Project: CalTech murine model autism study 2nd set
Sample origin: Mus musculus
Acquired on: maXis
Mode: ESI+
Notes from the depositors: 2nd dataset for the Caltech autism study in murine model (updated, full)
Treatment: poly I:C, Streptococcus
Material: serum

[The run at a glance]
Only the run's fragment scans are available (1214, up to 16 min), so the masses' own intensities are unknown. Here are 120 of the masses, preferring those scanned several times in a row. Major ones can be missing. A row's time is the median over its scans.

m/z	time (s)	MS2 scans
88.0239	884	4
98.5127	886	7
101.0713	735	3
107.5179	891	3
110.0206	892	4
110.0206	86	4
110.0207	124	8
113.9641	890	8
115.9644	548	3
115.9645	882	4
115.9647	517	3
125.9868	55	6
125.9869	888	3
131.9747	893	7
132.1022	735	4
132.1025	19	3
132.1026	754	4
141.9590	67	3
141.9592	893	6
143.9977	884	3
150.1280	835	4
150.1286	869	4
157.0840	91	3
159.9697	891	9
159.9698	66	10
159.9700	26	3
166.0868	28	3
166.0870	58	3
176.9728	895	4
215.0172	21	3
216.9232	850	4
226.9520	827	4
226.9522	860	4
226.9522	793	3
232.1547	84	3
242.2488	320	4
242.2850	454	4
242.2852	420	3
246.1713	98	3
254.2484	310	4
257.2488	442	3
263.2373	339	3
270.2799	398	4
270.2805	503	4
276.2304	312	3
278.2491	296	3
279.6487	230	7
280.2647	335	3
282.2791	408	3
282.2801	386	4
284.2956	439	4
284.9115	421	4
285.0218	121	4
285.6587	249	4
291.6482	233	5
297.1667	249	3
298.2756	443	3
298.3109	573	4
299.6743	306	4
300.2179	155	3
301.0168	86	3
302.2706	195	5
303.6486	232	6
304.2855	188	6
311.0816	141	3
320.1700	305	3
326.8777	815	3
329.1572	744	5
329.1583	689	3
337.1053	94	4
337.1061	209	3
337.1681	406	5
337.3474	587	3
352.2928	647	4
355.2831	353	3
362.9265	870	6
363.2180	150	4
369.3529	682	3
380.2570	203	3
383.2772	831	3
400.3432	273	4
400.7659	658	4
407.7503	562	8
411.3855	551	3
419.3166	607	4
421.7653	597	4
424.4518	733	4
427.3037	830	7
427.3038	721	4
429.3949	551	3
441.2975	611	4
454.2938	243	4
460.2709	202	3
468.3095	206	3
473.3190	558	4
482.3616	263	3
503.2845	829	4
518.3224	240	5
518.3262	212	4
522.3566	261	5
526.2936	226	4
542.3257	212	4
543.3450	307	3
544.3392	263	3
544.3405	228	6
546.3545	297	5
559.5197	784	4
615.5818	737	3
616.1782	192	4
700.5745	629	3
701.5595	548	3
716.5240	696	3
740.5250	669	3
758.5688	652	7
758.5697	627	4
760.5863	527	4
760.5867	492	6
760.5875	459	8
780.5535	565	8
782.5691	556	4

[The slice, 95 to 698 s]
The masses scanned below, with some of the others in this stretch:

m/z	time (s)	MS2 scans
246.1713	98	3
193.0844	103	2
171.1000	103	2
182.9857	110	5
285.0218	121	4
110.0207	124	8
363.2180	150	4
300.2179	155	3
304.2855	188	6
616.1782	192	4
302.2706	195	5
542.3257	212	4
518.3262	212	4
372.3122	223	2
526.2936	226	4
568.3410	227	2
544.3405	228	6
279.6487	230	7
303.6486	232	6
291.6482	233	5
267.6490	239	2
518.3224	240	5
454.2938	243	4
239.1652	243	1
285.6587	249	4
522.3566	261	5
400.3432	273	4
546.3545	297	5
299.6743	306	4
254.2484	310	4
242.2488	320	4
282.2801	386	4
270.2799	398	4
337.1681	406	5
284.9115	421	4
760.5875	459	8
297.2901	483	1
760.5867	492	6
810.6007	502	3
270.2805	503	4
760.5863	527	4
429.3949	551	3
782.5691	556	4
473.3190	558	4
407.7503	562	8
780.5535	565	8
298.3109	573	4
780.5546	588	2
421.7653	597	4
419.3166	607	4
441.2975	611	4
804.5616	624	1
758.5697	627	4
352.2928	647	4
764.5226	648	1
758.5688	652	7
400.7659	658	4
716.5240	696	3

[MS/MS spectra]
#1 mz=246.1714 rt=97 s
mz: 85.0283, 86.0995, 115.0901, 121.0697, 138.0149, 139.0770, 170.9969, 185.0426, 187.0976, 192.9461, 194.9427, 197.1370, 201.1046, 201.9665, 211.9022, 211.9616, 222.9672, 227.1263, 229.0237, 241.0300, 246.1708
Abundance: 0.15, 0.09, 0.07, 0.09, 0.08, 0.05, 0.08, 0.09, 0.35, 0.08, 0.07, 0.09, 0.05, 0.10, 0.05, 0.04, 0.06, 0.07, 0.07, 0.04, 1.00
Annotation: Ion formula C12H24NO4+; adduct and structure open. This scan alone may not settle the call.

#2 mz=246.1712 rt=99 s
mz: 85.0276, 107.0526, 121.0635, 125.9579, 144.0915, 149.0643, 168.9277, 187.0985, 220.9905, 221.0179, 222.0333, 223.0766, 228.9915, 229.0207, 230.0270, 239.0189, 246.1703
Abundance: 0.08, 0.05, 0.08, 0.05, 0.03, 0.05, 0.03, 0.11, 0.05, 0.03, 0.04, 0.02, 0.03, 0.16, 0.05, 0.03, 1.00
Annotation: Ion formula C12H24NO4+; adduct and structure open. This scan alone may not settle the call.

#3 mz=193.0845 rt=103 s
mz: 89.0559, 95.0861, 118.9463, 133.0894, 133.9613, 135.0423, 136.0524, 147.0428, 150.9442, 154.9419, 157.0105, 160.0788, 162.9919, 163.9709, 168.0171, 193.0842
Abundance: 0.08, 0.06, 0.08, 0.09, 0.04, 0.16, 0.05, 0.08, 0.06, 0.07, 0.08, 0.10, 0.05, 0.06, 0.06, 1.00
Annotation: Mass differences fit C2H6O to 147.0428. No formula scored well. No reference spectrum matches.

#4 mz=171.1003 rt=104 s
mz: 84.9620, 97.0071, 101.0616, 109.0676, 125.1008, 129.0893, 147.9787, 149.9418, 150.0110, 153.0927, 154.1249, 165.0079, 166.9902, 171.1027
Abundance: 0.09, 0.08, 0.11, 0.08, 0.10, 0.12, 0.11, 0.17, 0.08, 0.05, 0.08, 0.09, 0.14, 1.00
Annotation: Ion formula probably C9H15O3+. This scan alone may not settle the call.

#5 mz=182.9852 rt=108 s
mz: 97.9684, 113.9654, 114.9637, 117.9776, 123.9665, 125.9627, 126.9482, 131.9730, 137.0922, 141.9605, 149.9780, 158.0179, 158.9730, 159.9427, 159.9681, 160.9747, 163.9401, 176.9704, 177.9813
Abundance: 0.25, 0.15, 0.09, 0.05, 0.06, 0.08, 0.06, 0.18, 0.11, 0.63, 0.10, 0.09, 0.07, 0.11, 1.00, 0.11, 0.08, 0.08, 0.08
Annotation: Likely inorganic or metal-containing ion.

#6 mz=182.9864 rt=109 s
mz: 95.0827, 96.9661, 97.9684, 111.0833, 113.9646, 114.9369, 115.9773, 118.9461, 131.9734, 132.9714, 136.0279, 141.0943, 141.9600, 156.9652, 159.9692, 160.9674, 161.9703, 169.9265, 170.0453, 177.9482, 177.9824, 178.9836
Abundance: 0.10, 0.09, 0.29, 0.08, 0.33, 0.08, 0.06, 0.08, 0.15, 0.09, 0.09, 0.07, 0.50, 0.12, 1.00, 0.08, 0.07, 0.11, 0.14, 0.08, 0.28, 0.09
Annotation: Likely inorganic or metal-containing ion.

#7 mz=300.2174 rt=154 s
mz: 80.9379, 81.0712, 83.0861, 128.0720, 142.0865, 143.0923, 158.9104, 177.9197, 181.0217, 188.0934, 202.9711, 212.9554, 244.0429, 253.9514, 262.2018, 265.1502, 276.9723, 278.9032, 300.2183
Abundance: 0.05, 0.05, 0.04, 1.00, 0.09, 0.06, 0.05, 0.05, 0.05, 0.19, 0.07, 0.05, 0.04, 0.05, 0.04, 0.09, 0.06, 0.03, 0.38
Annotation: Ion formula C16H30NO4+; adduct and structure open.
Peak assignments: 300.2183: precursor; 262.2018: C13H28NO4+; 188.0934: C8H14NO4+; 142.0865: C7H12NO2+; 128.0720: C6H10NO2+; 81.0712: C6H9+

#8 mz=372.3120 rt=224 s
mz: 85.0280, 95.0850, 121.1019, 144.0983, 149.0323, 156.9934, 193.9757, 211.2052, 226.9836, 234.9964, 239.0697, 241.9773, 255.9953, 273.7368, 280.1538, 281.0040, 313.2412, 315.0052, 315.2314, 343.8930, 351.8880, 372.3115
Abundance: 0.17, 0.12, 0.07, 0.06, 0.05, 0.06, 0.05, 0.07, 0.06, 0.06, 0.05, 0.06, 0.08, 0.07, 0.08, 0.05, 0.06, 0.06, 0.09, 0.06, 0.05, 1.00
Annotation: Ion formula probably C21H42NO4+.

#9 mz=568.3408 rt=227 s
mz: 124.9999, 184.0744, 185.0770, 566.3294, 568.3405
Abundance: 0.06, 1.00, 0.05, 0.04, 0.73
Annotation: Ion formula C30H51NO7P+; adduct and structure open.
Peak assignments: 568.3405: precursor; 184.0744: C5H15NO4P+; 124.9999: C2H6O4P+

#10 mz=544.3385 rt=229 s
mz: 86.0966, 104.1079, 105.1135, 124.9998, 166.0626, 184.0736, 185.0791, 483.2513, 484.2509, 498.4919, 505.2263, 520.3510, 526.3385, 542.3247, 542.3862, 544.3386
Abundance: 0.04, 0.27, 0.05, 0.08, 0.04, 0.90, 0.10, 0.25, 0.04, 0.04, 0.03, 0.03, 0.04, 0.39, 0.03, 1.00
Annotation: Lipid LPC 20:4 (C28H50NO7P, [M+H]+); chains and positions are not fixed.
Peak assignments: 544.3386: precursor; 184.0736: C5H15NO4P+; 166.0626: C5H13NO3P+; 124.9998: C2H6O4P+; 104.1079: C5H14NO+; 86.0966: C5H12N+

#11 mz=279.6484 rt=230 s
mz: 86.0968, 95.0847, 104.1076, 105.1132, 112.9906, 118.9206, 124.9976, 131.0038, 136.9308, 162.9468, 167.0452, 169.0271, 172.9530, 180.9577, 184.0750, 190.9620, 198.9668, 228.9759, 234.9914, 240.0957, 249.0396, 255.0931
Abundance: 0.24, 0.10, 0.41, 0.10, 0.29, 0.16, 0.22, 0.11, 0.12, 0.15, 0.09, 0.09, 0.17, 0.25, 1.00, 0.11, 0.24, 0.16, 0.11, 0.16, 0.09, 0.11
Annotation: No formula scored well. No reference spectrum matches.

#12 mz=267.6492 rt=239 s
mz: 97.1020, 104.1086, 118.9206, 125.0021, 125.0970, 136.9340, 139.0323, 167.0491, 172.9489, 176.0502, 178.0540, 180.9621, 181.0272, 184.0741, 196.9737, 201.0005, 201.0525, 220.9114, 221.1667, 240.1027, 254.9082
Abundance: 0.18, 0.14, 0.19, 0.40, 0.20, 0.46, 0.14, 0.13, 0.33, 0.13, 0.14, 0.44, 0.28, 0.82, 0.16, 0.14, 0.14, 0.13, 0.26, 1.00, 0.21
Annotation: No formula scored well. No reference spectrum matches.

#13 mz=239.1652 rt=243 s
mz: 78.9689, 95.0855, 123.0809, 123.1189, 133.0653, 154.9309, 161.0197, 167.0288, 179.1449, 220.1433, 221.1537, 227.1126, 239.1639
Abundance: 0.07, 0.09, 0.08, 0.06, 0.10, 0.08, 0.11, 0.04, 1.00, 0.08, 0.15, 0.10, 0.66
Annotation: Ion formula probably C14H23O3+. Some main peaks are unassigned, so the spectrum may be mixed.

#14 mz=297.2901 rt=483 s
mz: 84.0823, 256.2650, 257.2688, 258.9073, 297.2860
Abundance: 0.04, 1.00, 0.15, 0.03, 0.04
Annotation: Ion formula probably C18H37N2O+. This scan alone may not settle the call.
Peak assignments: 256.2650: C16H34NO+

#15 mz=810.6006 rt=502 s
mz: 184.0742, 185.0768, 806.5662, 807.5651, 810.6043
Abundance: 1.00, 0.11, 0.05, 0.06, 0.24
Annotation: Ion formula probably C44H86NNaO8P+. This ion alone may not settle the call.

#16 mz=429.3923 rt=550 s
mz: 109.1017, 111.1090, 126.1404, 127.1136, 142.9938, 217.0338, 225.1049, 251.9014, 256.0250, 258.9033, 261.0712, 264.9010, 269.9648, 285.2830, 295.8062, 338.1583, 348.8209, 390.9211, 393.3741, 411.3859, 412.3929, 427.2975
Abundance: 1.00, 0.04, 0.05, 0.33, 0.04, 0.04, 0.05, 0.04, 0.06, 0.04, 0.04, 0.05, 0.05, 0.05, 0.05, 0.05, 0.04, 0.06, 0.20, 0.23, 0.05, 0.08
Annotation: Ion formula probably C26H53O4+. This scan alone may not settle the call.
Peak assignments: 411.3859: C26H51O3+; 393.3741: C26H49O2+; 109.1017: C8H13+

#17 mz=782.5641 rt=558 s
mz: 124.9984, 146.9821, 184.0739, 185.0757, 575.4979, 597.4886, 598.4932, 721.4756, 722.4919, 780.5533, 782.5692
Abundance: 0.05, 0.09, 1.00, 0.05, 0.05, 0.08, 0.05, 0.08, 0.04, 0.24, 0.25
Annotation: Ion formula probably C44H81NO8P+. Class: Glycerophospholipids.
Peak assignments: 782.5692: precursor; 598.4932: C35H69NO4P+; 184.0739: C5H15NO4P+

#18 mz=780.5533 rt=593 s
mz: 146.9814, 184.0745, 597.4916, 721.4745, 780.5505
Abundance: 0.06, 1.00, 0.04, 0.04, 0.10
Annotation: Ion formula C42H80NNaO8P+; adduct and structure open. This ion alone may not settle the call.
Peak assignments: 780.5505: precursor; 721.4745: C39H71NaO8P+; 146.9814: C2H5NaO4P+

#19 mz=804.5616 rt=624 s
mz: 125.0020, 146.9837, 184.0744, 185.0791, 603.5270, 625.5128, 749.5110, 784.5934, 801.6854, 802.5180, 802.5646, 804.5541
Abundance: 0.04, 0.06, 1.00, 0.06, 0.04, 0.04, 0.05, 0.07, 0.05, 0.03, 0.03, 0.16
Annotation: Lipid PC 38:7 (C46H78NO8P, [M+H]+); chains and positions are not fixed.
Peak assignments: 804.5541: precursor; 749.5110: C43H74O8P+; 184.0744: C5H15NO4P+; 146.9837: C4H4O4P+

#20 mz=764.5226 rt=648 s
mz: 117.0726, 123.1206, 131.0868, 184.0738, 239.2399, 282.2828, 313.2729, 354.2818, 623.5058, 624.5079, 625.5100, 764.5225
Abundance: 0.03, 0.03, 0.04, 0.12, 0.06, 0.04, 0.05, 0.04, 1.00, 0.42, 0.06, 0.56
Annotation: Ion formula C43H75NO8P+; adduct and structure open. This scan alone may not settle the call.
Peak assignments: 764.5225: precursor; 623.5058: C41H67O4+; 313.2729: C19H37O3+; 184.0738: C5H15NO4P+

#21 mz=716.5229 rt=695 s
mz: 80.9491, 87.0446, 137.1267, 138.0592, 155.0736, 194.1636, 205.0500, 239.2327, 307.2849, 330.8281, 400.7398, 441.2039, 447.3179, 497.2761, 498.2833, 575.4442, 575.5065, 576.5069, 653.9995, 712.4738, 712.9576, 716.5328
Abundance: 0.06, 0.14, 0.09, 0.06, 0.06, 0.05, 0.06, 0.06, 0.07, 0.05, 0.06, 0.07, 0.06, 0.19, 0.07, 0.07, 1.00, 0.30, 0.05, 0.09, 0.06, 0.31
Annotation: Fragments are those of a phosphatidylethanolamine. Mass fits PE 34:2, C39H74NO8P, as [M+H]+.
Peak assignments: 575.5065: C37H67O4+; 575.4442: C32H64O6P+; 205.0500: C11H9O4+; 87.0446: C4H7O2+

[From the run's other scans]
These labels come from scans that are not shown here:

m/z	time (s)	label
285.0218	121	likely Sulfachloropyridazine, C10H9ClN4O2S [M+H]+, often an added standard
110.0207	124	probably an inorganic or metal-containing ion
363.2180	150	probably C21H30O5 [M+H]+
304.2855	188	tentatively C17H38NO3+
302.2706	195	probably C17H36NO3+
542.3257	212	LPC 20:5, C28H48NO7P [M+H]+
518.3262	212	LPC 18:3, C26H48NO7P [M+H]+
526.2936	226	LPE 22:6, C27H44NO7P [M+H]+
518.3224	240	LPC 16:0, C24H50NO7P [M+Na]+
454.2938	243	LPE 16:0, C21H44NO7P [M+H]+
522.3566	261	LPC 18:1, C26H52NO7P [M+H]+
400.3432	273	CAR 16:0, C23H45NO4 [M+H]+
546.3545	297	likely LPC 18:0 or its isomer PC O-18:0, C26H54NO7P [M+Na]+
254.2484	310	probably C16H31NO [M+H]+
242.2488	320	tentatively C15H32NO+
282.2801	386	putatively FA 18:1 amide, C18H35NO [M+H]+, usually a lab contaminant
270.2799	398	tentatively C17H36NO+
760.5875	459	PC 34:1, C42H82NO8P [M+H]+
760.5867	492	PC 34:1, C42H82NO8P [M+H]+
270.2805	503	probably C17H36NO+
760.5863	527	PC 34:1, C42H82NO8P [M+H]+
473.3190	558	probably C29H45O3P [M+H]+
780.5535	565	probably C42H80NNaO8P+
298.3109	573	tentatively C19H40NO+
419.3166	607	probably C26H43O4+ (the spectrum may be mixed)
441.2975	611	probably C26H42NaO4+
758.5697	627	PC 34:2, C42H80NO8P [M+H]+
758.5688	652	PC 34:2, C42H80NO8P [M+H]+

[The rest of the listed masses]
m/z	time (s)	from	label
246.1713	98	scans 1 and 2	probably C12H24NO4+
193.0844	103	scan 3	unknown
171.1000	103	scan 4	tentatively C9H15O3+
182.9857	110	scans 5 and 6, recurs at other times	probably an inorganic or metal-containing ion (perhaps background, or a peak's tail)
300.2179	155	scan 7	C16H30NO4+
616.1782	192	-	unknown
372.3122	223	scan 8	tentatively C21H42NO4+
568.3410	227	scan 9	C30H51NO7P+
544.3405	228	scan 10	LPC 20:4, C28H50NO7P [M+H]+
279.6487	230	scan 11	unknown
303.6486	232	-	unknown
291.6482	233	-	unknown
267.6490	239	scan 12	unknown
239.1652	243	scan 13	tentatively C14H23O3+ (the spectrum may be mixed)
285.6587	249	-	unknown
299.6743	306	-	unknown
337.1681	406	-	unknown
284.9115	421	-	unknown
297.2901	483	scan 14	tentatively C18H37N2O+
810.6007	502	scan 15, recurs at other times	tentatively C44H86NNaO8P+ (perhaps background, or a peak's tail)
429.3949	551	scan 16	tentatively C26H53O4+
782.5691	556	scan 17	tentatively C44H81NO8P+
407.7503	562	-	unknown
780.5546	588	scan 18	probably C42H80NNaO8P+
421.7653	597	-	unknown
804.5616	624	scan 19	PC 38:7, C46H78NO8P [M+H]+
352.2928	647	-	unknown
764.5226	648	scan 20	probably C43H75NO8P+
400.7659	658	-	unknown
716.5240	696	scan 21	PE 34:2, C39H74NO8P [M+H]+